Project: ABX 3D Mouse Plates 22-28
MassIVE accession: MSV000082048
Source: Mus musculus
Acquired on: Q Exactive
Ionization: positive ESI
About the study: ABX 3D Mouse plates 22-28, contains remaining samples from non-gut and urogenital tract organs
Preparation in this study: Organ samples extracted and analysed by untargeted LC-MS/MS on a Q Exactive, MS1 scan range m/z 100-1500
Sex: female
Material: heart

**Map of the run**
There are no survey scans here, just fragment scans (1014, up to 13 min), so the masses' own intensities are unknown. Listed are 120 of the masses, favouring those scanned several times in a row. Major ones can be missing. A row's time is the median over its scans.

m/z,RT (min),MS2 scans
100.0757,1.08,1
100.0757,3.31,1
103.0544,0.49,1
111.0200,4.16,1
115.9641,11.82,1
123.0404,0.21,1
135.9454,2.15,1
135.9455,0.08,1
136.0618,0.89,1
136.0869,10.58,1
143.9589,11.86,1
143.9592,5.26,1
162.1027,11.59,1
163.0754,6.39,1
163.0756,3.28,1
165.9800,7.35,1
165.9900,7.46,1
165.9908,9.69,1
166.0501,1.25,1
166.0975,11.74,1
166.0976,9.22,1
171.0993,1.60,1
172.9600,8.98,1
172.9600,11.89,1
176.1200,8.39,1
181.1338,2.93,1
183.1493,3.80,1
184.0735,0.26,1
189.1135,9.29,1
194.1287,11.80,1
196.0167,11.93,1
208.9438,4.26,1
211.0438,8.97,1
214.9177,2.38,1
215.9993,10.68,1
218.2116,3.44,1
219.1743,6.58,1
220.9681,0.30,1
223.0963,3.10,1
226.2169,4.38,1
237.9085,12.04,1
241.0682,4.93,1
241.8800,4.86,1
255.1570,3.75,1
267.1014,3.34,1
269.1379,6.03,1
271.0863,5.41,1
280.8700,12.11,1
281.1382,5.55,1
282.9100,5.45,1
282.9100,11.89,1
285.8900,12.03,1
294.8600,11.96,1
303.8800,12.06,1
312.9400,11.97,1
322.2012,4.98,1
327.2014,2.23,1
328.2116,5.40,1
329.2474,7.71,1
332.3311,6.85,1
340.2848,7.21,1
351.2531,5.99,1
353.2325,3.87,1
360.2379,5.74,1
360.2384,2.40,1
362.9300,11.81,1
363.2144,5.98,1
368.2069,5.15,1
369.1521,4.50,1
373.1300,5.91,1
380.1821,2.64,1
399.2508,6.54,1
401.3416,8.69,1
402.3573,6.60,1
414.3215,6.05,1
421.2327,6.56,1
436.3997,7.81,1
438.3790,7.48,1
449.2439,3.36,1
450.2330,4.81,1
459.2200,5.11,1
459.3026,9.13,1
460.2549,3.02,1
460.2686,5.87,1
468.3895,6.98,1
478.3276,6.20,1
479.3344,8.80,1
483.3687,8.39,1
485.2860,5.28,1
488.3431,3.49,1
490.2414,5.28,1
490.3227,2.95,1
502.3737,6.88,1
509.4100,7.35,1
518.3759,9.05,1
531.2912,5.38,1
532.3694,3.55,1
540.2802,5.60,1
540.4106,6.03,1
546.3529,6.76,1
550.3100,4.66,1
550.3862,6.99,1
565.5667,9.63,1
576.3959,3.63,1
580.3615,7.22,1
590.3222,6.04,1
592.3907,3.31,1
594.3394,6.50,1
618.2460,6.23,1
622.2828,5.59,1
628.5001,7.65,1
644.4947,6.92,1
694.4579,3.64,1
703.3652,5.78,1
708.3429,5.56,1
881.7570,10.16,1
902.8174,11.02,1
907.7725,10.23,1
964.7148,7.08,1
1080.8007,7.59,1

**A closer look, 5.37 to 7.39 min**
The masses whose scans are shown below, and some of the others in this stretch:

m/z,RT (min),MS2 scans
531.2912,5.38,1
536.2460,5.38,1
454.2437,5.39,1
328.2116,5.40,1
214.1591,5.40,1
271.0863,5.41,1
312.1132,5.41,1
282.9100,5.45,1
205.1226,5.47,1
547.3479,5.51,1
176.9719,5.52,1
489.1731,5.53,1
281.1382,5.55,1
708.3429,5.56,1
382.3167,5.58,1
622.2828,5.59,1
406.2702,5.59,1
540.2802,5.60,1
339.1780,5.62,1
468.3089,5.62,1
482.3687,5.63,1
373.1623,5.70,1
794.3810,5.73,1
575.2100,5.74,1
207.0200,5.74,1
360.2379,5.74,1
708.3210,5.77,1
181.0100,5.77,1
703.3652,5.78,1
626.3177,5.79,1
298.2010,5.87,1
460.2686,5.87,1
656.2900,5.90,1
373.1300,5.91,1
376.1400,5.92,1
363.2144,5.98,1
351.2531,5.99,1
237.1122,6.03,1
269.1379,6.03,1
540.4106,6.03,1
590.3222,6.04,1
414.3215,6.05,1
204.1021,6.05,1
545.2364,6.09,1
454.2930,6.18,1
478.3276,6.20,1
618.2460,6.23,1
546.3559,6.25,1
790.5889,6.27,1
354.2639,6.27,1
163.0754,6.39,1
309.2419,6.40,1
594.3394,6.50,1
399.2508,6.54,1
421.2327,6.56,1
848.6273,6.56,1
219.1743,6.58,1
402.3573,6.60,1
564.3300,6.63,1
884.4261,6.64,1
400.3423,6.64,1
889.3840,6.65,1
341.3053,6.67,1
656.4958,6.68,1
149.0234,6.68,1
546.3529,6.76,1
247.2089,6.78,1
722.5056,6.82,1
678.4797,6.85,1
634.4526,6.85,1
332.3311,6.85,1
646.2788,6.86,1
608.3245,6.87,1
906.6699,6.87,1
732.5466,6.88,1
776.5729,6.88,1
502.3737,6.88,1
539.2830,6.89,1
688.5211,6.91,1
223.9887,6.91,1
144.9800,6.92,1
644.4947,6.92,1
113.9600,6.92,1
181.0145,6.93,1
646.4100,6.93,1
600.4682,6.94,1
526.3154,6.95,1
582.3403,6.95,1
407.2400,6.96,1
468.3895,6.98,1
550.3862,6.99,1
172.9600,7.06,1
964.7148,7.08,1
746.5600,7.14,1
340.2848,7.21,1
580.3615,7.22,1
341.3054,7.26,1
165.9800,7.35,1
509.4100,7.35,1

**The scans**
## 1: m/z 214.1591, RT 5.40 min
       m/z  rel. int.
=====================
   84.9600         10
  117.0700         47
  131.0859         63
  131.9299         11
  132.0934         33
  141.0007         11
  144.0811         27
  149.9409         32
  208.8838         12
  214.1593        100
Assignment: Composition C15H20N+; not identified further.
Assigned peaks: 214.1593 precursor | 144.0811 C10H10N+ loss of C5H10 | 132.0934 C10H12+• | 131.0859 C10H11+ loss of C5H9N | 117.0700 C9H9+ loss of C6H11N

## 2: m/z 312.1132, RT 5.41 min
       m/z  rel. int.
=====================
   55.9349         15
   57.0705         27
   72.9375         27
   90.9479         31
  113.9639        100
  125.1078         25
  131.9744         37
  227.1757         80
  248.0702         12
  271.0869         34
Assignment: Reads as iron adduct ion (FeC13H24N2O3+). This scan alone may not settle the call.

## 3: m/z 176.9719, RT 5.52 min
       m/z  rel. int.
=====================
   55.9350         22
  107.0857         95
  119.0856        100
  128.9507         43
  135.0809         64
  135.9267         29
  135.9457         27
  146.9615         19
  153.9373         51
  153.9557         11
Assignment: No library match. No confident formula. Mass differences fit CH2O to 146.9615.

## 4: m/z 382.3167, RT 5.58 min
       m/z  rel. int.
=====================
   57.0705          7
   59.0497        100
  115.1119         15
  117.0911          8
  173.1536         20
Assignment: Ion C19H44NO6+, likely [M+NH4]+ of C19H40O6; structure open. Class: Organooxygen compounds.
Assigned peaks: 173.1536 C10H21O2+ | 117.0911 C6H13O2+ | 115.1119 C7H15O+ | 59.0497 C3H7O+ | 57.0705 C4H9+
Structure candidates for C19H40O6 [M+NH4]+, most likely first: 5,8,11,14-tetramethyl-4,7,10,13,16-pentaoxaicosan-2-ol, CCCCOCC(C)OCC(C)OCC(C)OCC(C)OCC(C)O 21% | CCCCOC(C)COC(C)COC(C)COC(C)COC(C)CO 10% | CC(C)COC(C)COC(C)COC(C)COC(C)COC(C)CO 6% | none of these 63%

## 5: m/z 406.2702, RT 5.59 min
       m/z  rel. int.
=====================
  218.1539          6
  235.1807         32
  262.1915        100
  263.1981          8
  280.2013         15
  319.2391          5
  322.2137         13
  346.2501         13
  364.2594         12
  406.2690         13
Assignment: Composition C22H36N3O4+; not identified further.
Assigned peaks: 406.2690 precursor | 364.2594 C20H34N3O3+ loss of C2H2O | 346.2501 C20H32N3O2+ loss of C2H4O2 | 322.2137 C17H28N3O3+ loss of C5H8O | 319.2391 C19H31N2O2+ loss of C3H5NO2 | 280.2013 C15H26N3O2+ | 262.1915 C15H24N3O+ | 235.1807 C14H23N2O+ | 218.1539 C14H20NO+

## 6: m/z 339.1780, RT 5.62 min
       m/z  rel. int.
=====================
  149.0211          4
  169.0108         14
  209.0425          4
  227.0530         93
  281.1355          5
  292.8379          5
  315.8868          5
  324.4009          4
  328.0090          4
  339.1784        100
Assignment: Ion C16H28NaO6+, likely [M+Na]+ of C16H28O6; structure open.
Assigned peaks: 339.1784 precursor | 281.1355 C13H22NaO5+ loss of C3H6O | 227.0530 C8H12NaO6+ | 169.0108 C5H6NaO5+ | 149.0211 C6H6NaO3+

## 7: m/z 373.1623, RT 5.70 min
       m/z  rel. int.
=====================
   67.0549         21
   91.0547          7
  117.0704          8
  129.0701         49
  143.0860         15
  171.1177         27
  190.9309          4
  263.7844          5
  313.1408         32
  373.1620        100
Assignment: Ion C19H26NaO6+, likely [M+Na]+ of C19H26O6; structure open.
Assigned peaks: 373.1620 precursor | 313.1408 C17H22NaO4+ loss of C2H4O2 | 171.1177 C13H15+ | 143.0860 C11H11+ | 129.0701 C10H9+ | 117.0704 C9H9+ | 91.0547 C7H7+ | 67.0549 C5H7+

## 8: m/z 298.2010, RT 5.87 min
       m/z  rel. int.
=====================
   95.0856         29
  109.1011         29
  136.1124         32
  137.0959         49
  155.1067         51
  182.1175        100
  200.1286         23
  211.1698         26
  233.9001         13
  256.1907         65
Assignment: Best ion formula, uncertain: C16H28NO4+.
Assigned peaks: 256.1907 C14H26NO3+ loss of C2H2O | 211.1698 C13H23O2+ loss of C3H5NO2 | 200.1286 C10H18NO3+ loss of C6H10O | 182.1175 C10H16NO2+ | 155.1067 C9H15O2+ | 137.0959 C9H13O+ | 136.1124 C9H14N+ | 109.1011 C8H13+ | 95.0856 C7H11+

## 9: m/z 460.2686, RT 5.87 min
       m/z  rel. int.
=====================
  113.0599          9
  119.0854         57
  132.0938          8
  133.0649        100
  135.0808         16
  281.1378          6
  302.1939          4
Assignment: Ion C26H38NO6+, likely [M+NH4]+ of C26H34O6; structure open.
Assigned peaks: 281.1378 C15H21O5+ | 135.0808 C9H11O+ | 133.0649 C9H9O+ | 119.0854 C9H11+ | 113.0599 C6H9O2+

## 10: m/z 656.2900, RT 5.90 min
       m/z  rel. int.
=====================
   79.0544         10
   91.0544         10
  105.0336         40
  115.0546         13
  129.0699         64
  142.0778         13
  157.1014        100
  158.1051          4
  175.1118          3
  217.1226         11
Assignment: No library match. Formula candidates: C31H46NO14+ 0.18. By mass alone: 157.1014 C12H13+, 129.0699 C10H9+, 115.0546 C9H7+, 91.0544 C7H7+, 79.0544 C6H7+.

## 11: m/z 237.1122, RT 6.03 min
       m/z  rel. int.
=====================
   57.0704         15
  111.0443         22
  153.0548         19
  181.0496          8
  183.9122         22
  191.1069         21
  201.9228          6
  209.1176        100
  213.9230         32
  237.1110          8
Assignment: Composition C13H17O4+; not identified further.
Assigned peaks: 237.1110 precursor | 209.1176 C12H17O3+ loss of CO | 191.1069 C12H15O2+ loss of CH2O2 | 181.0496 C9H9O4+ loss of C4H8 | 153.0548 C8H9O3+ loss of C5H8O | 111.0443 C6H7O2+ | 57.0704 C4H9+
Structure candidates for C13H16O4 [M+H]+, most likely first: CC1(C)CC(=O)C2=C(C1)OC1OC(=O)CC21C 7% | CC1(C)CC(=O)C2=C(C1)OC1(CCC(=O)O1)C2 6% | none of these 87%

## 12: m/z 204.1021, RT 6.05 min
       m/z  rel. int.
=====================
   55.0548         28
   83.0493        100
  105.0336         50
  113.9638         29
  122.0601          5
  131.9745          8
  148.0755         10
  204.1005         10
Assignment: [M+H]+ of C12H13NO2; best candidate, uncertain: N-[(E)-2-methylbut-2-enoyl]benzamide, CC=C(C)C(=O)NC(=O)c1ccccc1. Class: Benzene and substituted derivatives.
Assigned peaks: 204.1005 precursor | 148.0755 C9H10NO+ loss of C3H4O | 122.0601 C7H8NO+ loss of C5H6O | 105.0336 C7H5O+ loss of C5H9NO | 83.0493 C5H7O+ | 55.0548 C4H7+
Structure candidates, most likely first: N-[(E)-2-methylbut-2-enoyl]benzamide, CC=C(C)C(=O)NC(=O)c1ccccc1 as [M+H]+ 68% | 3-benzamido-2-methylbutanoic acid, CC(NC(=O)c1ccccc1)C(C)C(=O)O as [M+H-H2O]+ 7% | N-(3-methylbut-2-enoyl)benzamide, CC(C)=CC(=O)NC(=O)c1ccccc1 as [M+H]+ 7% | none of these 18%

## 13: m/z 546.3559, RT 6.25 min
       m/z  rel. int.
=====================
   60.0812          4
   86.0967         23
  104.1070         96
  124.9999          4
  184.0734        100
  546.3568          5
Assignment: Lipid: LPC 20:3 (C28H52NO7P, [M+H]+). The chain is known only by its carbons and double bonds.
Assigned peaks: 546.3568 precursor | 184.0734 C5H15NO4P+ | 124.9999 C2H6O4P+ | 104.1070 C5H14NO+ | 86.0967 C5H12N+

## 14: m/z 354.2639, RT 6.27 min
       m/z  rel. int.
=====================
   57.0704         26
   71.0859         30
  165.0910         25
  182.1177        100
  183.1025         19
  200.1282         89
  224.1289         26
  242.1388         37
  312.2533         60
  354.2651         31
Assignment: Composition C20H36NO4+; not identified further.
Assigned peaks: 354.2651 precursor | 312.2533 C18H34NO3+ loss of C2H2O | 242.1388 C12H20NO4+ | 224.1289 C12H18NO3+ | 200.1282 C10H18NO3+ | 183.1025 C10H15O3+ | 182.1177 C10H16NO2+ | 165.0910 C10H13O2+ | 71.0859 C5H11+ | 57.0704 C4H9+

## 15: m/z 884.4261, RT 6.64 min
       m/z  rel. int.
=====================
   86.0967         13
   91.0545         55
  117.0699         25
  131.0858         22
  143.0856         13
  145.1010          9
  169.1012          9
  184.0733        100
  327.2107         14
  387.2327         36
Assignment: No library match. No confident formula. By mass alone: 169.1012 C13H13+, 145.1010 C11H13+, 143.0856 C11H11+, 131.0858 C10H11+, 117.0699 C9H9+, 91.0545 C7H7+, 86.0967 C5H12N+. Commonly read as 91.0545 (benzyl or tropylium), though other structures fit.

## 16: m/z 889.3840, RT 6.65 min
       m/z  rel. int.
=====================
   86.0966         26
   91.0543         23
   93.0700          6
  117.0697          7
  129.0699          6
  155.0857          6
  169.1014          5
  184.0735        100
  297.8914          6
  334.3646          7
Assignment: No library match. No confident formula. By mass alone: 169.1014 C13H13+, 155.0857 C12H11+, 129.0699 C10H9+, 117.0697 C9H9+, 93.0700 C7H9+, 91.0543 C7H7+, 86.0966 C5H12N+. Commonly read as 91.0543 (benzyl or tropylium), though other structures fit.

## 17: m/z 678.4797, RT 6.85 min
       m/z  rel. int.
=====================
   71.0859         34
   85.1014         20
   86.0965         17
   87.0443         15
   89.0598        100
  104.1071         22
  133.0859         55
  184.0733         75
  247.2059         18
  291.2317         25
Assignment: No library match. No confident formula. By mass alone: 133.0859 C6H13O3+, 104.1071 C5H14NO+, 89.0598 C4H9O2+, 87.0443 C4H7O2+, 86.0965 C5H12N+, 85.1014 C6H13+, 71.0859 C5H11+. Commonly read as 133.0859 (polyethylene glycol unit), 104.1071 (choline), 89.0598 (polyethylene glycol unit), though other structures fit.

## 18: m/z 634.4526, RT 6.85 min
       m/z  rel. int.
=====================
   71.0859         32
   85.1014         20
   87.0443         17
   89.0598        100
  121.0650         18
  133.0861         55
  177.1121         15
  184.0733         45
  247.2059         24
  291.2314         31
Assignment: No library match. No confident formula. By mass alone: 133.0861 C6H13O3+, 121.0650 C8H9O+, 89.0598 C4H9O2+, 87.0443 C4H7O2+, 85.1014 C6H13+, 71.0859 C5H11+. Commonly read as 133.0861 (polyethylene glycol unit), 89.0598 (polyethylene glycol unit), though other structures fit.

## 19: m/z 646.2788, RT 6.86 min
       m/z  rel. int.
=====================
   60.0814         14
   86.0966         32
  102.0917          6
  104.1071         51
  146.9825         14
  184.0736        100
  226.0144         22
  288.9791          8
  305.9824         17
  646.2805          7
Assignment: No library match. No confident formula. By mass alone: 104.1071 C5H14NO+, 102.0917 C5H12NO+, 86.0966 C5H12N+, 60.0814 C3H10N+. Commonly read as 104.1071 (choline), though other structures fit.

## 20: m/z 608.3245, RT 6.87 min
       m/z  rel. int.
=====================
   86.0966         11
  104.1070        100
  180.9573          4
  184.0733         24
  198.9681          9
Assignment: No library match. No confident formula. By mass alone: 104.1070 C5H14NO+, 86.0966 C5H12N+. Commonly read as 104.1070 (choline), though other structures fit.

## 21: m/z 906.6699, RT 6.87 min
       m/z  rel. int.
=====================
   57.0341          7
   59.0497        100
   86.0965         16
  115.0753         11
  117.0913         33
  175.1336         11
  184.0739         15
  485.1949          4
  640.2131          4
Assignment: [M+NH4]+ of C45H92O16, probably CC(O)COC(C)COC(C)COC(C)COC(C)COC(C)COC(C)COC(C)COC(C)COC(C)COC(C)COC(C)COC(C)COC(C)COC(C)CO. Class: Organooxygen compounds.
Assigned peaks: 175.1336 C9H19O3+ | 117.0913 C6H13O2+ | 115.0753 C6H11O2+ | 59.0497 C3H7O+ | 57.0341 C3H5O+
Structure candidates for C45H92O16 [M+NH4]+, most likely first: CC(O)COC(C)COC(C)COC(C)COC(C)COC(C)COC(C)COC(C)COC(C)COC(C)COC(C)COC(C)COC(C)COC(C)COC(C)CO 76% | none of these 24%

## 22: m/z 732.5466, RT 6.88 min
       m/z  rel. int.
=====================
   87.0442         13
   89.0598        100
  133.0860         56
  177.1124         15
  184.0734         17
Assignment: Tentatively CCCCCCCCCCCCOCCOCCOCCOCCOCCOCCOCCOCCOCCOCCOCCOCCO or a related isomer (C36H74O13, [M+NH4]+). Class: Organooxygen compounds.
Assigned peaks: 177.1124 C8H17O4+ | 133.0860 C6H13O3+ | 89.0598 C4H9O2+ | 87.0442 C4H7O2+

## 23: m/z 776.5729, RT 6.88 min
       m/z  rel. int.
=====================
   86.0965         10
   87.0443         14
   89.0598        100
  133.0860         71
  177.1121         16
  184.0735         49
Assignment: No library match. No confident formula. By mass alone: 133.0860 C6H13O3+, 89.0598 C4H9O2+, 87.0443 C4H7O2+, 86.0965 C5H12N+. Commonly read as 133.0860 (polyethylene glycol unit), 89.0598 (polyethylene glycol unit), though other structures fit.

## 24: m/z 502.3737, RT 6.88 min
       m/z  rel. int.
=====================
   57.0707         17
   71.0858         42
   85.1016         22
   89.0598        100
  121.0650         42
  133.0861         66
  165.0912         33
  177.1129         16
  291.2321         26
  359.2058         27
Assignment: Ion C27H52NO7+, likely [M+NH4]+ of C27H48O7; structure open. Class: Benzene and substituted derivatives.
Assigned peaks: 359.2058 C18H31O7+ | 165.0912 C10H13O2+ | 121.0650 C8H9O+ | 85.1016 C6H13+ | 71.0858 C5H11+ | 57.0707 C4H9+
Structure candidates for C27H48O7 [M+NH4]+, most likely first: CCCCCCC(C)(C)c1ccc(OCCOCCOCCOCCOCCOCCO)cc1 21% | CCCCCCCCCc1ccc(OCCOCCOCCOCCOCCOCCO)cc1 14% | none of these 65%

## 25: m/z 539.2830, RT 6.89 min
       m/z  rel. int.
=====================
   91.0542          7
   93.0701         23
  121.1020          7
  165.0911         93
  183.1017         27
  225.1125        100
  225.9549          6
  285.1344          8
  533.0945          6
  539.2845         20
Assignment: Ion C26H44NaO10+, likely [M+Na]+ of C26H44O10; structure open.
Assigned peaks: 539.2845 precursor | 285.1344 C14H21O6+ | 225.1125 C12H17O4+ | 183.1017 C10H15O3+ | 165.0911 C10H13O2+ | 121.1020 C9H13+ | 93.0701 C7H9+ | 91.0542 C7H7+

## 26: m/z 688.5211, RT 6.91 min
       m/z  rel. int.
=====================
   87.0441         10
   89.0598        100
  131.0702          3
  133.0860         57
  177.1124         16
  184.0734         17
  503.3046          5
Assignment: Ion C34H74NO12+, likely [M+NH4]+ of C34H70O12; structure open. Class: Organooxygen compounds.
Assigned peaks: 177.1124 C8H17O4+ | 133.0860 C6H13O3+ | 89.0598 C4H9O2+ | 87.0441 C4H7O2+
Structure candidates for C34H70O12 [M+NH4]+, most likely first: CCCCCCCCCCCCOCCOCCOCCOCCOCCOCCOCCOCCOCCOCCOCCO 36% | CCCCCCCCCCC(C)OCCOCCOCCOCCOCCOCCOCCOCCOCCOCCOCCO (in silico) 4% | none of these 60%

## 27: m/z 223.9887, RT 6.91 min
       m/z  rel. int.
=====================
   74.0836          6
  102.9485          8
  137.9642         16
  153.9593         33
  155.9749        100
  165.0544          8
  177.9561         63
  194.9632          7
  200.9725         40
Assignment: Reads as inorganic or metal-containing ion.

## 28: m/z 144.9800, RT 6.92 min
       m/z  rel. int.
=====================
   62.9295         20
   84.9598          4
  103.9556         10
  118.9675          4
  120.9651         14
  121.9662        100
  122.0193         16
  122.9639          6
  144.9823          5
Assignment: Reads as inorganic or metal-containing ion.

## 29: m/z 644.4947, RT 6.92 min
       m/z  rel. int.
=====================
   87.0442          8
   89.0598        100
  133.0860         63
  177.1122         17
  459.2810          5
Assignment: Ion C32H70NO11+, likely [M+NH4]+ of C32H66O11; structure open.
Assigned peaks: 459.2810 C20H43O11+ | 177.1122 C8H17O4+ | 133.0860 C6H13O3+ | 89.0598 C4H9O2+ | 87.0442 C4H7O2+
Structure candidates for C32H66O11 [M+NH4]+, most likely first: CCCCCCCCCCCCOCCOCCOCCOCCOCCOCCOCCOCCOCCOCCO 37% | CC(C)CC(C)CC(CC(C)C)OCCOCCOCCOCCOCCOCCOCCOCCOCCOCCO 6% | CCCCCCCCCCC(C)OCCOCCOCCOCCOCCOCCOCCOCCOCCOCCO (in silico) 4% | none of these 53%

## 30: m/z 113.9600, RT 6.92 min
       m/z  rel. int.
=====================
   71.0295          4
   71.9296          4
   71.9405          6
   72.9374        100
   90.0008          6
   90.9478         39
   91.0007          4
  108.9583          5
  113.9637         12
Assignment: Reads as inorganic or metal-containing ion.

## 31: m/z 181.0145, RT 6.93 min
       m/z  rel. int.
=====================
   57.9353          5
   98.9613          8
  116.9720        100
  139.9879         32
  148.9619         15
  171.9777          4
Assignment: Reads as inorganic or metal-containing ion.

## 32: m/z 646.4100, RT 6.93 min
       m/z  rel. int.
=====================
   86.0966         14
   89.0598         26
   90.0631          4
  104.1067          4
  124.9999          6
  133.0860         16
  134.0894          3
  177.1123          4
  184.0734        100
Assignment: Best ion formula, uncertain: C33H61NO9P+.
Assigned peaks: 184.0734 C5H15NO4P+ | 124.9999 C2H6O4P+ | 86.0966 C5H12N+

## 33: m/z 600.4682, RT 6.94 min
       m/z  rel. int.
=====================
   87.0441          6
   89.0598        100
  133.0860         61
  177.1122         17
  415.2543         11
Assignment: [M+NH4]+ of C30H62O10; probably Polidocanol, CCCCCCCCCCCCOCCOCCOCCOCCOCCOCCOCCOCCOCCO or a near isomer.
Assigned peaks: 415.2543 C18H39O10+ | 177.1122 C8H17O4+ | 133.0860 C6H13O3+ | 89.0598 C4H9O2+ | 87.0441 C4H7O2+

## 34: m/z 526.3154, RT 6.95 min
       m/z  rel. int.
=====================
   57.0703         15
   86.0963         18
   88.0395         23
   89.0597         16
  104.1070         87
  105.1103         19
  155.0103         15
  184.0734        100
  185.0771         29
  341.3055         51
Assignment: A weak lead: LPS 18:0, C24H48NO9P, [M+H]+.
Assigned peaks: 341.3055 C21H41O3+ | 184.0734 C5H15NO4P+ | 155.0103 C3H8O5P+ | 104.1070 C5H14NO+ | 89.0597 C4H9O2+ | 88.0395 C3H6NO2+ | 86.0963 C5H12N+ | 57.0703 C4H9+

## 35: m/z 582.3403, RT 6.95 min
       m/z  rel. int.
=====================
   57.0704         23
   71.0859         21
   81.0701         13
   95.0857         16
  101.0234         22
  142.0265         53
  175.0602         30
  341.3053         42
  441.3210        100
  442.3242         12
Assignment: A weak lead: PE 22:1;O2, C27H52NO10P, [M+H]+.
Assigned peaks: 441.3210 C25H45O6+ | 341.3053 C21H41O3+ | 175.0602 C7H11O5+ | 142.0265 C2H9NO4P+ | 101.0234 C4H5O3+ | 95.0857 C7H11+ | 81.0701 C6H9+ | 71.0859 C5H11+ | 57.0704 C4H9+

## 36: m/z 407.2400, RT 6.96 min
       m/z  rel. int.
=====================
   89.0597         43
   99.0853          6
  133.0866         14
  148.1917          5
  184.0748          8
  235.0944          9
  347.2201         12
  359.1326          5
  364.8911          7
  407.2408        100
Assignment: Best ion formula, uncertain: C21H36NaO6+.
Assigned peaks: 407.2408 precursor | 347.2201 C19H32NaO4+ loss of C2H4O2 | 235.0944 C11H16NaO4+
Structure candidates for C21H36O6 [M+Na]+, most likely first: [2-acetyloxy-3-(5-decyl-2-oxooxolan-3-yl)propyl] acetate, CCCCCCCCCCC1CC(CC(COC(C)=O)OC(C)=O)C(=O)O1 11% | none of these 89%

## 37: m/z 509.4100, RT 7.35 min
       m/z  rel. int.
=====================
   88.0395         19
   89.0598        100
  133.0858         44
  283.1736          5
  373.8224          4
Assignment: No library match. No confident formula. By mass alone: 133.0858 C6H13O3+, 89.0598 C4H9O2+, 88.0395 C3H6NO2+. Commonly read as 133.0858 (polyethylene glycol unit), 89.0598 (polyethylene glycol unit), though other structures fit.

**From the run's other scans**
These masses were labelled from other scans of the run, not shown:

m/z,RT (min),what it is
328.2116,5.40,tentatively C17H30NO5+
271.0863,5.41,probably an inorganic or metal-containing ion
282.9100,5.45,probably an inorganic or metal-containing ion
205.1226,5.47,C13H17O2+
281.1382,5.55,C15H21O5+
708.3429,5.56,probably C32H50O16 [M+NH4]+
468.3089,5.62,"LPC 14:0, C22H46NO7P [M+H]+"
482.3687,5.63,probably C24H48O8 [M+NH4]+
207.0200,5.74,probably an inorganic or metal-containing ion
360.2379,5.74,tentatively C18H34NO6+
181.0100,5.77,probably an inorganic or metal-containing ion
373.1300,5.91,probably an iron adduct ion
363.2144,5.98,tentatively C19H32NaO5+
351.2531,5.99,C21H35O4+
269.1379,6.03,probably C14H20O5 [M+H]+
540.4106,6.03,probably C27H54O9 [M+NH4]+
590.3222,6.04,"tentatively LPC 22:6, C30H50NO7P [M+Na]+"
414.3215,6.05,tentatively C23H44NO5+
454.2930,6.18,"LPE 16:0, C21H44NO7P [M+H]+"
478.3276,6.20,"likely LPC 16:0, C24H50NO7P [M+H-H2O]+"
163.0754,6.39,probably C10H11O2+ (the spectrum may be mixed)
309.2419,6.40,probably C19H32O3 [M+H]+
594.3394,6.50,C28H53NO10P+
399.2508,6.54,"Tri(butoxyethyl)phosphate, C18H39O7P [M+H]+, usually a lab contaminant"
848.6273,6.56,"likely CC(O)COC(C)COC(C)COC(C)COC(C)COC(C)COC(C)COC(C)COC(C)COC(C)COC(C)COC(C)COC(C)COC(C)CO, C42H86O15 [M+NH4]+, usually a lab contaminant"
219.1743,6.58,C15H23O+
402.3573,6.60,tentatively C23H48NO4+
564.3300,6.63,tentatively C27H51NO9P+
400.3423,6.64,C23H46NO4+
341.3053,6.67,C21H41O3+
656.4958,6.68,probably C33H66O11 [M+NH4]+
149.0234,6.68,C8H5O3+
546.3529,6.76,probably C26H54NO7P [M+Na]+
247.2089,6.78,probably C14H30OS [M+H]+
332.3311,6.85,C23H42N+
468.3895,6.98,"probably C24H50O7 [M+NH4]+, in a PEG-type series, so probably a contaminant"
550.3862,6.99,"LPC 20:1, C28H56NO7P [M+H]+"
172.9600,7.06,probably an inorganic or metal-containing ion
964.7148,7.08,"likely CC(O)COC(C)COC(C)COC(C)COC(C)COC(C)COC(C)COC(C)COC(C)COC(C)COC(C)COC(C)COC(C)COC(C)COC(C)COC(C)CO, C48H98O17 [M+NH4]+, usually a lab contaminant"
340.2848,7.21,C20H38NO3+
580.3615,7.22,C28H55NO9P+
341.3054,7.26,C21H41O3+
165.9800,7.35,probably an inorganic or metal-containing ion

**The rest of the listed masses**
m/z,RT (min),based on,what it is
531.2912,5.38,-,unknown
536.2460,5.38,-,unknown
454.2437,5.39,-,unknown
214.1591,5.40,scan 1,C15H20N+
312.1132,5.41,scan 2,probably an iron adduct ion
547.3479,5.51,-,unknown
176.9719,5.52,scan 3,unknown
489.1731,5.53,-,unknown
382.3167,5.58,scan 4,probably C19H40O6 [M+NH4]+
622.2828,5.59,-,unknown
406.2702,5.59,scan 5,C22H36N3O4+
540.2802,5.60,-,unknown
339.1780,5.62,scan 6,probably C16H28O6 [M+Na]+
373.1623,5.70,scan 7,probably C19H26O6 [M+Na]+
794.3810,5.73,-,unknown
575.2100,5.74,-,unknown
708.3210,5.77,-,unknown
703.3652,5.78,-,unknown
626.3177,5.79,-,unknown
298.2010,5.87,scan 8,tentatively C16H28NO4+
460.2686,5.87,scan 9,probably C26H34O6 [M+NH4]+
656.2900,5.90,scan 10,unknown
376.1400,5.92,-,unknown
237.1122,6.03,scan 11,C13H17O4+
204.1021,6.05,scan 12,"tentatively N-[(E)-2-methylbut-2-enoyl]benzamide, C12H13NO2 [M+H]+"
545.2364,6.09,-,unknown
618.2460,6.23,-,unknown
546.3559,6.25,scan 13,"LPC 20:3, C28H52NO7P [M+H]+"
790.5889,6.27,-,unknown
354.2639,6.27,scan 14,C20H36NO4+
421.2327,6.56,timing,"probably [M+Na]+ of the molecule that gives 399.2508 (Tri(butoxyethyl)phosphate), usually a lab contaminant"
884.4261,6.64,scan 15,unknown
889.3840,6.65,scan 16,unknown
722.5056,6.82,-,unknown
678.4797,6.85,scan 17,unknown
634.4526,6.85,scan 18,unknown
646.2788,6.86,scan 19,unknown
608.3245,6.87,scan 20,unknown
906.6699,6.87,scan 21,"likely CC(O)COC(C)COC(C)COC(C)COC(C)COC(C)COC(C)COC(C)COC(C)COC(C)COC(C)COC(C)COC(C)COC(C)COC(C)CO, C45H92O16 [M+NH4]+, usually a lab contaminant"
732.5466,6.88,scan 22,"tentatively CCCCCCCCCCCCOCCOCCOCCOCCOCCOCCOCCOCCOCCOCCOCCOCCO or an isomer, C36H74O13 [M+NH4]+, usually a lab contaminant"
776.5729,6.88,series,"probably a PEG-type polymer or detergent, one of a series with steps of C2H4O"
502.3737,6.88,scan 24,probably C27H48O7 [M+NH4]+
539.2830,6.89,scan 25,probably C26H44O10 [M+Na]+
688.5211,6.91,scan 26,"probably C34H70O12 [M+NH4]+, in a PEG-type series, so probably a contaminant"
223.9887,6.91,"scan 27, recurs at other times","probably an inorganic or metal-containing ion (perhaps background, or a peak's tail)"
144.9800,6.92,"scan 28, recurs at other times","probably an inorganic or metal-containing ion (perhaps background, or a peak's tail)"
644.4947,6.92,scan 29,"probably C32H66O11 [M+NH4]+, in a PEG-type series, so probably a contaminant"
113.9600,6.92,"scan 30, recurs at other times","probably an inorganic or metal-containing ion (perhaps background, or a peak's tail)"
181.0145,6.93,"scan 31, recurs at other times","probably an inorganic or metal-containing ion (perhaps background, or a peak's tail)"
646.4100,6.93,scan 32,tentatively C33H61NO9P+
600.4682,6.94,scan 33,"likely Polidocanol or an isomer, C30H62O10 [M+NH4]+, usually a lab contaminant"
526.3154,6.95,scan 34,"tentatively LPS 18:0, C24H48NO9P [M+H]+"
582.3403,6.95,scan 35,"tentatively PE 22:1;O2, C27H52NO10P [M+H]+"
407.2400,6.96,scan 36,tentatively C21H36NaO6+
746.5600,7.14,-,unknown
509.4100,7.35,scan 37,unknown

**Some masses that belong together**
- At 6.54 min, 2 masses probably come from one molecule, Tri(butoxyethyl)phosphate (C18H39O7P), usually a lab contaminant: 399.2508 [M+H]+ and 421.2327 [M+Na]+.